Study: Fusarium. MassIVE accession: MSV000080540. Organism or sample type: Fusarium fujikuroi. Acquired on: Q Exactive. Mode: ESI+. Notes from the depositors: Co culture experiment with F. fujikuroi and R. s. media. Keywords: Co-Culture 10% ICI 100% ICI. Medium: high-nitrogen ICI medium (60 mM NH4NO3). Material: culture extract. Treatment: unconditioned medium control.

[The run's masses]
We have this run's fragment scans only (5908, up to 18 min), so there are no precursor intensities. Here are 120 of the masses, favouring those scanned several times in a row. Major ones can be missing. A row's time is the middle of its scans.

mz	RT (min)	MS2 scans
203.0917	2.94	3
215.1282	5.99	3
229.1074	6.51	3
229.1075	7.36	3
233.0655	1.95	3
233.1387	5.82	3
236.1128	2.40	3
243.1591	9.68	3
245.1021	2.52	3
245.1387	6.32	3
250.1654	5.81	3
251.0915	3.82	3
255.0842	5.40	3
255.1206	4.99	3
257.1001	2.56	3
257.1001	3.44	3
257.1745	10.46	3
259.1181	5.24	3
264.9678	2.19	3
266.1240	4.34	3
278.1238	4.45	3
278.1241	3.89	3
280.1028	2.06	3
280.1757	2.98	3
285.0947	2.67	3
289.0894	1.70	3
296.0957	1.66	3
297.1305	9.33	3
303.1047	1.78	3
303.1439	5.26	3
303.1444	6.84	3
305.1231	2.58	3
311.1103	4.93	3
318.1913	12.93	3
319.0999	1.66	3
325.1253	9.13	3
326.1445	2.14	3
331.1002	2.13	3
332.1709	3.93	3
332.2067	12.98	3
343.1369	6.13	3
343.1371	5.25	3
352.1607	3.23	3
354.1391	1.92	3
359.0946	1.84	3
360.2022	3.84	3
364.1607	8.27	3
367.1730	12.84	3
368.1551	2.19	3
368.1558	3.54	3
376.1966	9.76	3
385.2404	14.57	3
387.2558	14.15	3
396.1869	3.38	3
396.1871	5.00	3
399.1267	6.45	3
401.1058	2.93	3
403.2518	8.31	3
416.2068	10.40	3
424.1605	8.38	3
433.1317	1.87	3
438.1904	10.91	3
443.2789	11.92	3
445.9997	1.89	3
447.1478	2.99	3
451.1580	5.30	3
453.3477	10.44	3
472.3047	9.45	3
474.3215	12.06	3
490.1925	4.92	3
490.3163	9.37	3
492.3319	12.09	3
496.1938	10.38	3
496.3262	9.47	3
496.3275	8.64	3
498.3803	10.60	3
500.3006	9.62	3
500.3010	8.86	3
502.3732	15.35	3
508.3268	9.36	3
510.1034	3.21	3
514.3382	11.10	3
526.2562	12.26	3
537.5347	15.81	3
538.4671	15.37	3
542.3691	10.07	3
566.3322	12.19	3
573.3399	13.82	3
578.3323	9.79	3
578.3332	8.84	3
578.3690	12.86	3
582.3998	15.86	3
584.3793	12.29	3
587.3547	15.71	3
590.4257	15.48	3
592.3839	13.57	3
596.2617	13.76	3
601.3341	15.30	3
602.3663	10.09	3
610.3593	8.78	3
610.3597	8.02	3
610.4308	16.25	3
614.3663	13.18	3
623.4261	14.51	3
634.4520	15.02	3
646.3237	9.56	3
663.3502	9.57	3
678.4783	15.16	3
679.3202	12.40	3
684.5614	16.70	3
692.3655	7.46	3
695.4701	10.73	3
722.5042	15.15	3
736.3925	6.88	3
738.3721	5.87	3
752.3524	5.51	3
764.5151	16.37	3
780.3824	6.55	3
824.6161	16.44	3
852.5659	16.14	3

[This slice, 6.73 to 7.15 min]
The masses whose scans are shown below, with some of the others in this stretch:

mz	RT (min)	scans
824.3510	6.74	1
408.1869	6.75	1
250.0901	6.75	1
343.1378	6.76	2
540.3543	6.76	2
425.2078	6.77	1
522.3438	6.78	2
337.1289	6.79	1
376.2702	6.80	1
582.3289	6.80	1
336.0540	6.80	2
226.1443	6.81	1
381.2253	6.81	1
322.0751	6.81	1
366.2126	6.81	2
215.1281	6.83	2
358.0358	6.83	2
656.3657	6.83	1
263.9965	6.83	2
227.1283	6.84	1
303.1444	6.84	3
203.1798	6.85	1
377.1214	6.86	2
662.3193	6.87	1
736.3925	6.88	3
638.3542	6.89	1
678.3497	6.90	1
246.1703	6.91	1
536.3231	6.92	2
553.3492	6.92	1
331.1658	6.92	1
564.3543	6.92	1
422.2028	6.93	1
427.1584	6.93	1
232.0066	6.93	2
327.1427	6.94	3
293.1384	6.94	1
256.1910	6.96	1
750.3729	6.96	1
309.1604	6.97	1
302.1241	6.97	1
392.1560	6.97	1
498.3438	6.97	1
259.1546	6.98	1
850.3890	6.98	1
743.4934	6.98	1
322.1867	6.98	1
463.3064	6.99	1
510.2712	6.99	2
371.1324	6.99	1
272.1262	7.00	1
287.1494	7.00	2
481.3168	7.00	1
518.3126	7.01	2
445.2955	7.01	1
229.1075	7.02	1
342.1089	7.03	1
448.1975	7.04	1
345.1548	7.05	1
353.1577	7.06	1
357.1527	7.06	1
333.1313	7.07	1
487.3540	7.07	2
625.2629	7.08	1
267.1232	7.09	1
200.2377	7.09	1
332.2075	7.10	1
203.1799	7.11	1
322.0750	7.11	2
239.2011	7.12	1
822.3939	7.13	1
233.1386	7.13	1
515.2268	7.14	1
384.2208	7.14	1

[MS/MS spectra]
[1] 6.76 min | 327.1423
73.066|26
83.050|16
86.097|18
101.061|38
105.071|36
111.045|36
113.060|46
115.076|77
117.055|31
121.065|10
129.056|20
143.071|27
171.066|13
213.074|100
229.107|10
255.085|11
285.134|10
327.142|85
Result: Mass differences fit C2H2O to 285.134. By mass alone: 129.056 C6H9O3+, 121.065 C8H9O+, 117.055 C5H9O3+, 115.076 C6H11O2+, 113.060 C6H9O2+, 111.045 C6H7O2+, 105.071 C8H9+, 101.061 C5H9O2+, 86.097 C5H12N+, 83.050 C5H7O+, 73.066 C4H9O+. Often a marker: 86.097 (leucine or isoleucine immonium); isomers are possible. No confident formula. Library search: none.

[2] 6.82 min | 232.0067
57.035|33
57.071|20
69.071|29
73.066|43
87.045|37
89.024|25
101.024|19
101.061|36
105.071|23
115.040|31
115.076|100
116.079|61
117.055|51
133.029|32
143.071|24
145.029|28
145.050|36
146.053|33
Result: No confident formula. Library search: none.

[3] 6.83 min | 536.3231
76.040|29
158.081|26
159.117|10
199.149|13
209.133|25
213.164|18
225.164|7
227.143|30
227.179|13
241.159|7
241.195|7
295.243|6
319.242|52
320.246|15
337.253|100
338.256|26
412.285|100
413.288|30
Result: By mass alone: 159.117 C12H15+, 76.040 C2H6NO2+. No confident formula. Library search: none.

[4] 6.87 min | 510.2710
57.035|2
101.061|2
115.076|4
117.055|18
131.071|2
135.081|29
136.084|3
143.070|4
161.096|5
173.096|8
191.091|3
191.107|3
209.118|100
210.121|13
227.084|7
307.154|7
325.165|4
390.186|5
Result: C26H40NO9+; most likely C26H36O9 as [M+NH4]+. No structure assigned. Likely class: Benzene and substituted derivatives.
Peak formulas, by exact mass: 307.154: C17H23O5+; 209.118: C12H17O3+; 173.096: C12H13O+; 161.096: C11H13O+; 135.081: C9H11O+; 117.055: C5H9O3+; 115.076: C6H11O2+

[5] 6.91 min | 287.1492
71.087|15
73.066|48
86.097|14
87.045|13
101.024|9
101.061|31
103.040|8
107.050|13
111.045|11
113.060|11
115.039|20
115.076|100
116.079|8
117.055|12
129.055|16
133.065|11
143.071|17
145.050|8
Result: By mass alone: 129.055 C6H9O3+, 117.055 C5H9O3+, 115.039 C5H7O3+, 113.060 C6H9O2+, 111.045 C6H7O2+, 107.050 C7H7O+, 103.040 C4H7O3+, 101.061 C5H9O2+, 101.024 C4H5O3+, 87.045 C4H7O2+, 86.097 C5H12N+, 73.066 C4H9O+, 71.087 C5H11+. No confident formula. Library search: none.

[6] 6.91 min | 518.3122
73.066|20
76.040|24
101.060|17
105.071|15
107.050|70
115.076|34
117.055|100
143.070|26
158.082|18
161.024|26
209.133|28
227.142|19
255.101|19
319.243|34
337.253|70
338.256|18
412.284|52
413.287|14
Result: By mass alone: 117.055 C5H9O3+, 115.076 C6H11O2+, 107.050 C7H7O+, 105.071 C8H9+, 101.060 C5H9O2+, 76.040 C2H6NO2+, 73.066 C4H9O+. No confident formula. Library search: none.

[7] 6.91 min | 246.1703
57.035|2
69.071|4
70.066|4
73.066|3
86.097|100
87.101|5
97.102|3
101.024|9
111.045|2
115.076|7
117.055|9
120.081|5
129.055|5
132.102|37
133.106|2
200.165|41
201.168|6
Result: The ion is C12H24NO4+. Likely class: Carboxylic acids and derivatives.
Peak formulas, by exact mass: 200.165: C11H22NO2+ (loss of CH2O2); 132.102: C6H14NO2+; 129.055: C6H9O3+; 120.081: C8H10N+; 117.055: C5H9O3+; 115.076: C6H11O2+; 101.024: C4H5O3+; 86.097: C5H12N+; 69.071: C5H9+

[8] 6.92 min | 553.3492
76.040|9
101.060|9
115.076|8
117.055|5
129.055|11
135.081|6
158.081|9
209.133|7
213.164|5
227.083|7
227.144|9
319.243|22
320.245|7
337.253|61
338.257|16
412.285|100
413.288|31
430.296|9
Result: Ion formula probably C29H49N2O8+.

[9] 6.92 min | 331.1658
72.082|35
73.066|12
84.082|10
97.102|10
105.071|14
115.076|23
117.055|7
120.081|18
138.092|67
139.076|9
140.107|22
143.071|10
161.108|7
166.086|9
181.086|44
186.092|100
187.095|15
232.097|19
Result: Candidate ion formulas, none certain: C18H23N2O4+, score 0.79. If right, neutral C18H22N2O4, [M+H]+. Assuming C18H23N2O4+: assigned product ions: 232.097 C13H14NO3+, 186.092 C12H12NO+, 181.086 C10H13O3+, 166.086 C9H12NO2+, 161.108 C10H13N2+, 140.107 C8H14NO+, 139.076 C8H11O2+, 138.092 C8H12NO+, 120.081 C8H10N+, 117.055 C5H9O3+, 115.076 C6H11O2+, 105.071 C8H9+, 97.102 C7H13+, 84.082 C5H10N+, 73.066 C4H9O+, 72.082 C4H10N+. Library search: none.

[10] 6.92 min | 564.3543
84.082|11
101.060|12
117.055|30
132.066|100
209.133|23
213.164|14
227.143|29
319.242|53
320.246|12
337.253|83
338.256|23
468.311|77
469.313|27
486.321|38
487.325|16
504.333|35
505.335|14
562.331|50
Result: Ion formula probably C31H50NO8+.
Peak formulas, by exact mass: 504.333: C29H46NO6+ (loss of C2H4O2); 468.311: C29H42NO4+; 337.253: C24H33O+; 227.143: C16H19O+; 213.164: C16H21+; 209.133: C16H17+; 132.066: C5H10NO3+; 117.055: C5H9O3+; 101.060: C5H9O2+; 84.082: C5H10N+

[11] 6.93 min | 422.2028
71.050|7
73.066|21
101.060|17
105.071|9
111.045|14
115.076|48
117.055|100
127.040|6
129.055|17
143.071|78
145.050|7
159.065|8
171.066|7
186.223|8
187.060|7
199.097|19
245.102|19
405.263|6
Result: Candidate ion formulas, none certain: C18H32NO10+, score 0.74. If right, neutral C18H28O10, [M+NH4]+. Assuming C18H32NO10+: assigned ions: 245.102 C11H17O6+, 199.097 C10H15O4+, 187.060 C8H11O5+, 186.223 C12H28N+, 171.066 C8H11O4+, 159.065 C7H11O4+, 145.050 C6H9O4+, 129.055 C6H9O3+, 127.040 C6H7O3+, 117.055 C5H9O3+, 115.076 C6H11O2+, 111.045 C6H7O2+, 105.071 C8H9+, 101.060 C5H9O2+, 73.066 C4H9O+, 71.050 C4H7O+. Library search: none.

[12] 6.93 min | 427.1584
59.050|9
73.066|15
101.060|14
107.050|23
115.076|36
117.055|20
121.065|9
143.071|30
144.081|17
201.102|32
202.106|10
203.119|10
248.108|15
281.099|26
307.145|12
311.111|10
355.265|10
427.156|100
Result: By mass alone: 144.081 C10H10N+, 117.055 C5H9O3+, 107.050 C7H7O+, 101.060 C5H9O2+, 73.066 C4H9O+. No confident formula. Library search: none.

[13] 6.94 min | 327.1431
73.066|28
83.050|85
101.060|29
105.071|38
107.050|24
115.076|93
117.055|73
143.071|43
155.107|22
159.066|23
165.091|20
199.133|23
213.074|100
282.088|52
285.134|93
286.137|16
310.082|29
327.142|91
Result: Mass differences fit C2H2O to 285.134, C2H7N to 282.088, C6H10O5 to 165.091. By mass alone: 117.055 C5H9O3+, 107.050 C7H7O+, 105.071 C8H9+, 101.060 C5H9O2+, 83.050 C5H7O+, 73.066 C4H9O+. No confident formula. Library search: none.

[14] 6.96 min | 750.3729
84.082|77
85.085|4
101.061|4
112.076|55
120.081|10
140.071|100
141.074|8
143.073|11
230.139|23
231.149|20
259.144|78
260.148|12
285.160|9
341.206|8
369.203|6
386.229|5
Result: By mass alone: 120.081 C8H10N+, 112.076 C6H10NO+, 84.082 C5H10N+. Often a marker: 84.082 (lysine or pipecolate immonium); isomers are possible. No confident formula. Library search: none.

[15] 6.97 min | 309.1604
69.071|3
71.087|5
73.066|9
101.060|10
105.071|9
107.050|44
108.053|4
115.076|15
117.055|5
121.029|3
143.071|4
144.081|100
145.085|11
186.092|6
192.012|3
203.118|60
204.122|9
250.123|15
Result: C19H21N2O2+; most likely C19H20N2O2 as [M+H]+. No structure assigned. Likely class: Indoles and derivatives.
Peak formulas, by exact mass: 250.123: C17H16NO+ (loss of C2H5NO); 203.118: C12H15N2O+; 186.092: C12H12NO+; 144.081: C10H10N+; 115.076: C6H11O2+; 107.050: C7H7O+; 105.071: C8H9+; 101.060: C5H9O2+; 73.066: C4H9O+; 71.087: C5H11+

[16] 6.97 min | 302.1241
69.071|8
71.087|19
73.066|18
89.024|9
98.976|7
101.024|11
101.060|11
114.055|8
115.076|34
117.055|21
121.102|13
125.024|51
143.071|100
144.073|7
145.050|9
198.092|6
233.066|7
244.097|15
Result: By mass alone: 125.024 C6H5O3+, 117.055 C5H9O3+, 115.076 C6H11O2+, 114.055 C5H8NO2+, 101.060 C5H9O2+, 101.024 C4H5O3+, 89.024 C3H5O3+, 73.066 C4H9O+, 71.087 C5H11+, 69.071 C5H9+. Candidate ion formulas, none certain: C13H20NO7+, score 0.39. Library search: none.

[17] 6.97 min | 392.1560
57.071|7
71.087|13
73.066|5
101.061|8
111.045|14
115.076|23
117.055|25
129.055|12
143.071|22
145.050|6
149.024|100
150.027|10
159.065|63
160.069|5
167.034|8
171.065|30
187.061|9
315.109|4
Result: Candidate ion formulas, none certain: C16H26NO10+, score 0.60. If right, neutral C16H22O10, [M+NH4]+. Assuming C16H26NO10+: fragment formulas: 315.109 C14H19O8+, 187.061 C8H11O5+, 171.065 C8H11O4+, 167.034 C8H7O4+, 159.065 C7H11O4+, 149.024 C8H5O3+, 145.050 C6H9O4+, 129.055 C6H9O3+, 117.055 C5H9O3+, 115.076 C6H11O2+, 111.045 C6H7O2+, 101.061 C5H9O2+, 73.066 C4H9O+, 71.087 C5H11+, 57.071 C4H9+. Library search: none.

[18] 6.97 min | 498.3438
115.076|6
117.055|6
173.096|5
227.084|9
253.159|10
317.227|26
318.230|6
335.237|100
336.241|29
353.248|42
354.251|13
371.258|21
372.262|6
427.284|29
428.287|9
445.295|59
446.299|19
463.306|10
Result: C27H48NO7+; most likely C27H44O7 as [M+NH4]+. No structure assigned. Likely class: Steroids and steroid derivatives.
Candidates for C27H44O7 [M+NH4]+, with the chance of each: CC(CCC(=O)OCC(O)CO)C1CCC2C3C(=O)CC4CC(O)CCC4(C)C3CC(O)C12C (in silico), p=0.20; none of these, p=0.80
Peak formulas, by exact mass: 463.306: C27H43O6+ (loss of H2O + NH3); 445.295: C27H41O5+ (loss of 2 H2O + NH3); 427.284: C27H39O4+; 371.258: C24H35O3+; 353.248: C24H33O2+; 335.237: C24H31O+; 253.159: C18H21O+; 173.096: C12H13O+; 117.055: C5H9O3+; 115.076: C6H11O2+

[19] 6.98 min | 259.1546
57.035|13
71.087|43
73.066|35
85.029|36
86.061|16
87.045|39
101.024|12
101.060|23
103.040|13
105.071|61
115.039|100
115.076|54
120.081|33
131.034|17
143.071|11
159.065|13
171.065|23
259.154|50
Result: By mass alone: 120.081 C8H10N+, 115.039 C5H7O3+, 103.040 C4H7O3+, 101.060 C5H9O2+, 101.024 C4H5O3+, 87.045 C4H7O2+, 86.061 C4H8NO+, 85.029 C4H5O2+, 73.066 C4H9O+, 71.087 C5H11+. Often a marker: 120.081 (phenylalanine immonium); isomers are possible. No confident formula. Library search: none.

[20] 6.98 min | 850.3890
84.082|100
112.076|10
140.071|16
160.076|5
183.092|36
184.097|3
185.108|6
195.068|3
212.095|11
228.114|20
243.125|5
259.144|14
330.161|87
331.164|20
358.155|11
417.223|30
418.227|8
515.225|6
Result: By mass alone: 112.076 C6H10NO+, 84.082 C5H10N+. Often a marker: 84.082 (lysine or pipecolate immonium); isomers are possible. No confident formula. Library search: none.

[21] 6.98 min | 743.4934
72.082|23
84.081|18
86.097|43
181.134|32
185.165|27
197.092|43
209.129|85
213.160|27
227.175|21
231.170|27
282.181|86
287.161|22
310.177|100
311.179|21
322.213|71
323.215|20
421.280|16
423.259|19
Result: By mass alone: 86.097 C5H12N+, 84.081 C5H10N+, 72.082 C4H10N+. Often a marker: 86.097 (leucine or isoleucine immonium), 84.081 (lysine or pipecolate immonium); isomers are possible. No confident formula. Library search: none.

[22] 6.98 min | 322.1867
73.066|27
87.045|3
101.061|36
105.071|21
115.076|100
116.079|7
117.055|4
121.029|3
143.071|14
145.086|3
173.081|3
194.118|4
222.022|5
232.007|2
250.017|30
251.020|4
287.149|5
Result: C14H28NO7+; most likely C14H24O7 as [M+NH4]+. No structure assigned.
Peak formulas, by exact mass: 287.149: C14H23O6+ (loss of H2O + NH3); 194.118: C11H16NO2+; 115.076: C6H11O2+; 105.071: C8H9+; 101.061: C5H9O2+; 73.066: C4H9O+

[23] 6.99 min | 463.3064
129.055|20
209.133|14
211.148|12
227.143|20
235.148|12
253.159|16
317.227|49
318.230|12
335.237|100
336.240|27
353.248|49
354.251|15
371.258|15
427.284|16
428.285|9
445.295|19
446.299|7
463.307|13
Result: Appears at about the same time as scan 18, and together they fit one molecule, C27H44O7, as [M+NH4]+ there and [M+H-H2O]+ here. So this ion is probably C27H43O6+.
Peak formulas, by exact mass: 463.307: C27H43O6+ (precursor); 445.295: C27H41O5+ (loss of H2O); 427.284: C27H39O4+ (loss of 2 H2O); 371.258: C24H35O3+ (loss of C3H8O3); 353.248: C24H33O2+; 335.237: C24H31O+; 317.227: C24H29+; 253.159: C18H21O+; 235.148: C18H19+; 227.143: C16H19O+; 211.148: C16H19+; 209.133: C16H17+

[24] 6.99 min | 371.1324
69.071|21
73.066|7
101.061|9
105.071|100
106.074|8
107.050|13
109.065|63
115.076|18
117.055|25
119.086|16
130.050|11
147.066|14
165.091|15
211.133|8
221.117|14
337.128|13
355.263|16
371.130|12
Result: Candidate ion formulas, none certain: C17H23O9+, score 0.55. If right, neutral C17H22O9, [M+H]+. Assuming C17H23O9+: fragment formulas: 221.117 C13H17O3+, 211.133 C12H19O3+, 165.091 C10H13O2+, 147.066 C6H11O4+, 119.086 C9H11+, 117.055 C5H9O3+, 115.076 C6H11O2+, 109.065 C7H9O+, 107.050 C7H7O+, 105.071 C8H9+, 101.061 C5H9O2+, 73.066 C4H9O+, 69.071 C5H9+. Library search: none.

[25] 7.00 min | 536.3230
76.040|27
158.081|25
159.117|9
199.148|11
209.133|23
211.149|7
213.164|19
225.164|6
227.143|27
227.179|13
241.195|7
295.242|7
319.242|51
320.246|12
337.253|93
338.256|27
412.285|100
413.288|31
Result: By mass alone: 159.117 C12H15+, 76.040 C2H6NO2+. No confident formula. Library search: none.

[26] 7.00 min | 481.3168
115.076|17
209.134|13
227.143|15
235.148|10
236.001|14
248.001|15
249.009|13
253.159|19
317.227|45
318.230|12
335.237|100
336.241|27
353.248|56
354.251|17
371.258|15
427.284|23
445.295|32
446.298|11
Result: Appears at about the same time as scan 18, and the two masses fit one molecule, C27H44O7, as [M+NH4]+ there and [M+H]+ here. The ion is then C27H45O7+.
Peak formulas, by exact mass: 445.295: C27H41O5+ (loss of 2 H2O); 427.284: C27H39O4+ (loss of 3 H2O); 371.258: C24H35O3+; 353.248: C24H33O2+; 335.237: C24H31O+; 317.227: C24H29+; 253.159: C18H21O+; 235.148: C18H19+; 227.143: C16H19O+; 209.134: C16H17+; 115.076: C6H11O2+

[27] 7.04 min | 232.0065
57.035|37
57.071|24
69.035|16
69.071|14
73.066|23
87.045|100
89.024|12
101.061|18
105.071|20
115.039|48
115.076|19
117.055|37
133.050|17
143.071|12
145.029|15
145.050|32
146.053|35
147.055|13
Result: No confident formula. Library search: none.

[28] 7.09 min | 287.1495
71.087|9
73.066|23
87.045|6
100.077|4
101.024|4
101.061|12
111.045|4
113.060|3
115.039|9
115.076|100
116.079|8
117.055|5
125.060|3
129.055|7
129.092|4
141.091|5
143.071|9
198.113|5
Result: Ion formula probably C14H23O6+. A better scan would help confirm this.
Peak formulas, by exact mass: 141.091: C8H13O2+; 129.092: C7H13O2+; 129.055: C6H9O3+; 117.055: C5H9O3+; 115.076: C6H11O2+; 115.039: C5H7O3+; 101.061: C5H9O2+; 101.024: C4H5O3+; 87.045: C4H7O2+; 73.066: C4H9O+; 71.087: C5H11+

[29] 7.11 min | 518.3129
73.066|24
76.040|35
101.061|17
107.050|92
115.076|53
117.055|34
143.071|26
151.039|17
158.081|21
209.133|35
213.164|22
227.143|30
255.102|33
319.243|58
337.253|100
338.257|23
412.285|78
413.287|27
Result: By mass alone: 117.055 C5H9O3+, 115.076 C6H11O2+, 107.050 C7H7O+, 101.061 C5H9O2+, 76.040 C2H6NO2+, 73.066 C4H9O+. Candidate ion formulas, none certain: C29H44NO7+, score 0.16. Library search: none.

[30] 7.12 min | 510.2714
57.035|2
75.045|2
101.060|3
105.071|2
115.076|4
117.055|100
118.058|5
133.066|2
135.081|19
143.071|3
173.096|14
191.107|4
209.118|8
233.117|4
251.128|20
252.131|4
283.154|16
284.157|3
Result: Ion formula probably C26H40NO9+. A better scan would help confirm this.
Peak formulas, by exact mass: 283.154: C15H23O5+; 251.128: C14H19O4+; 209.118: C12H17O3+; 191.107: C12H15O2+; 173.096: C12H13O+; 135.081: C9H11O+; 117.055: C5H9O3+

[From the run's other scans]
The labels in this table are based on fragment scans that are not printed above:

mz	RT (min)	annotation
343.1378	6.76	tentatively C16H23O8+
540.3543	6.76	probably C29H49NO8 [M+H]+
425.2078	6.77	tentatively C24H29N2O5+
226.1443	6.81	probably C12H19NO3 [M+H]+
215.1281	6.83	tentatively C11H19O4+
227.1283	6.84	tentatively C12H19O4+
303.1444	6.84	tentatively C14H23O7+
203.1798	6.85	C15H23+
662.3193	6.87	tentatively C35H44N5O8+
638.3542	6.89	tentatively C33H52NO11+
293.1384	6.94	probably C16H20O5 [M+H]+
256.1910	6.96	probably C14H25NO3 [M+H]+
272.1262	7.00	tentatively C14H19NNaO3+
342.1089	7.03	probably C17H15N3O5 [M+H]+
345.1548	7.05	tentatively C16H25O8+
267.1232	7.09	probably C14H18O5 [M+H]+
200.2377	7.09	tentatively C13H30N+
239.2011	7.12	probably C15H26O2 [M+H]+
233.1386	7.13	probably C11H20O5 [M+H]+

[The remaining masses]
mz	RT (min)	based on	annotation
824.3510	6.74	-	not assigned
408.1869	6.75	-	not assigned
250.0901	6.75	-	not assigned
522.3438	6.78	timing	probably [M+H-H2O]+ of the molecule that gives 540.3543 (C29H49NO8)
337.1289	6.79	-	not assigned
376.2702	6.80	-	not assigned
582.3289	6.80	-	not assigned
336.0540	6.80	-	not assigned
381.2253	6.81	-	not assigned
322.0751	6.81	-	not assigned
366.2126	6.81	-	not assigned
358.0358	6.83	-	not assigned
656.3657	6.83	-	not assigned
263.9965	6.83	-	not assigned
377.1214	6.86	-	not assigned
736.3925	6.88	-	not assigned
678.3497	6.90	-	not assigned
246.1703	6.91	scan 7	C12H24NO4+
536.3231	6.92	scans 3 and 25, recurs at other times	not assigned (perhaps background, or a peak's tail)
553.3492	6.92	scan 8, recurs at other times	tentatively C29H49N2O8+ (perhaps background, or a peak's tail)
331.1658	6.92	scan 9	not assigned
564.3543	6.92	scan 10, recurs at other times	tentatively C31H50NO8+ (perhaps background, or a peak's tail)
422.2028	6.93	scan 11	not assigned
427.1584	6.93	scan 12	not assigned
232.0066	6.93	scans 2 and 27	not assigned
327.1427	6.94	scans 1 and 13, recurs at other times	not assigned (perhaps background, or a peak's tail)
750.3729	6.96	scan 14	not assigned
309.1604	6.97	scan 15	probably C19H20N2O2 [M+H]+
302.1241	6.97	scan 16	not assigned
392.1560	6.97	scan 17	not assigned
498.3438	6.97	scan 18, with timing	probably [M+NH4]+ of the molecule that gives 481.3168 (C27H44O7)
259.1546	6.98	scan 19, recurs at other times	not assigned (perhaps background, or a peak's tail)
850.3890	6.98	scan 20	not assigned
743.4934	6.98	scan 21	not assigned
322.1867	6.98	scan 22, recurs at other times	probably C14H24O7 [M+NH4]+ (perhaps background, or a peak's tail)
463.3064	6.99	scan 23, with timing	probably [M+H-H2O]+ of the molecule that gives 481.3168 (C27H44O7)
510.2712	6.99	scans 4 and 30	probably C26H36O9 [M+NH4]+
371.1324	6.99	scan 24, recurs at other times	not assigned (perhaps background, or a peak's tail)
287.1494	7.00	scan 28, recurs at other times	tentatively C14H23O6+ (perhaps background, or a peak's tail)
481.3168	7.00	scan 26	probably C27H44O7 [M+H]+
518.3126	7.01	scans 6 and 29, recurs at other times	not assigned (perhaps background, or a peak's tail)
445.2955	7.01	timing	probably [M+H-2H2O]+ of the molecule that gives 481.3168 (C27H44O7)
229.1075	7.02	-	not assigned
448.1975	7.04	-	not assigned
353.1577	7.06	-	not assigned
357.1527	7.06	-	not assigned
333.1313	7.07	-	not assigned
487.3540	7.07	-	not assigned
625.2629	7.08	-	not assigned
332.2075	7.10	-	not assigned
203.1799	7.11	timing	probably [M+H-2H2O]+ of the molecule that gives 239.2011 (C15H26O2)
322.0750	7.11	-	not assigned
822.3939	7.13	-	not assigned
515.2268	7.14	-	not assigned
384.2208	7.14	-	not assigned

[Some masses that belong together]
- At 6.76 min, 2 masses probably come from one molecule, C29H49NO8: 540.3543 [M+H]+ and 522.3438 [M+H-H2O]+.
- At 7.00 min, 4 masses probably come from one molecule, C27H44O7: 481.3168 [M+H]+, 498.3438 [M+NH4]+, 463.3064 [M+H-H2O]+ and 445.2955 [M+H-2H2O]+.
- At 7.12 min, 2 masses probably come from one molecule, C15H26O2: 239.2011 [M+H]+ and 203.1799 [M+H-2H2O]+.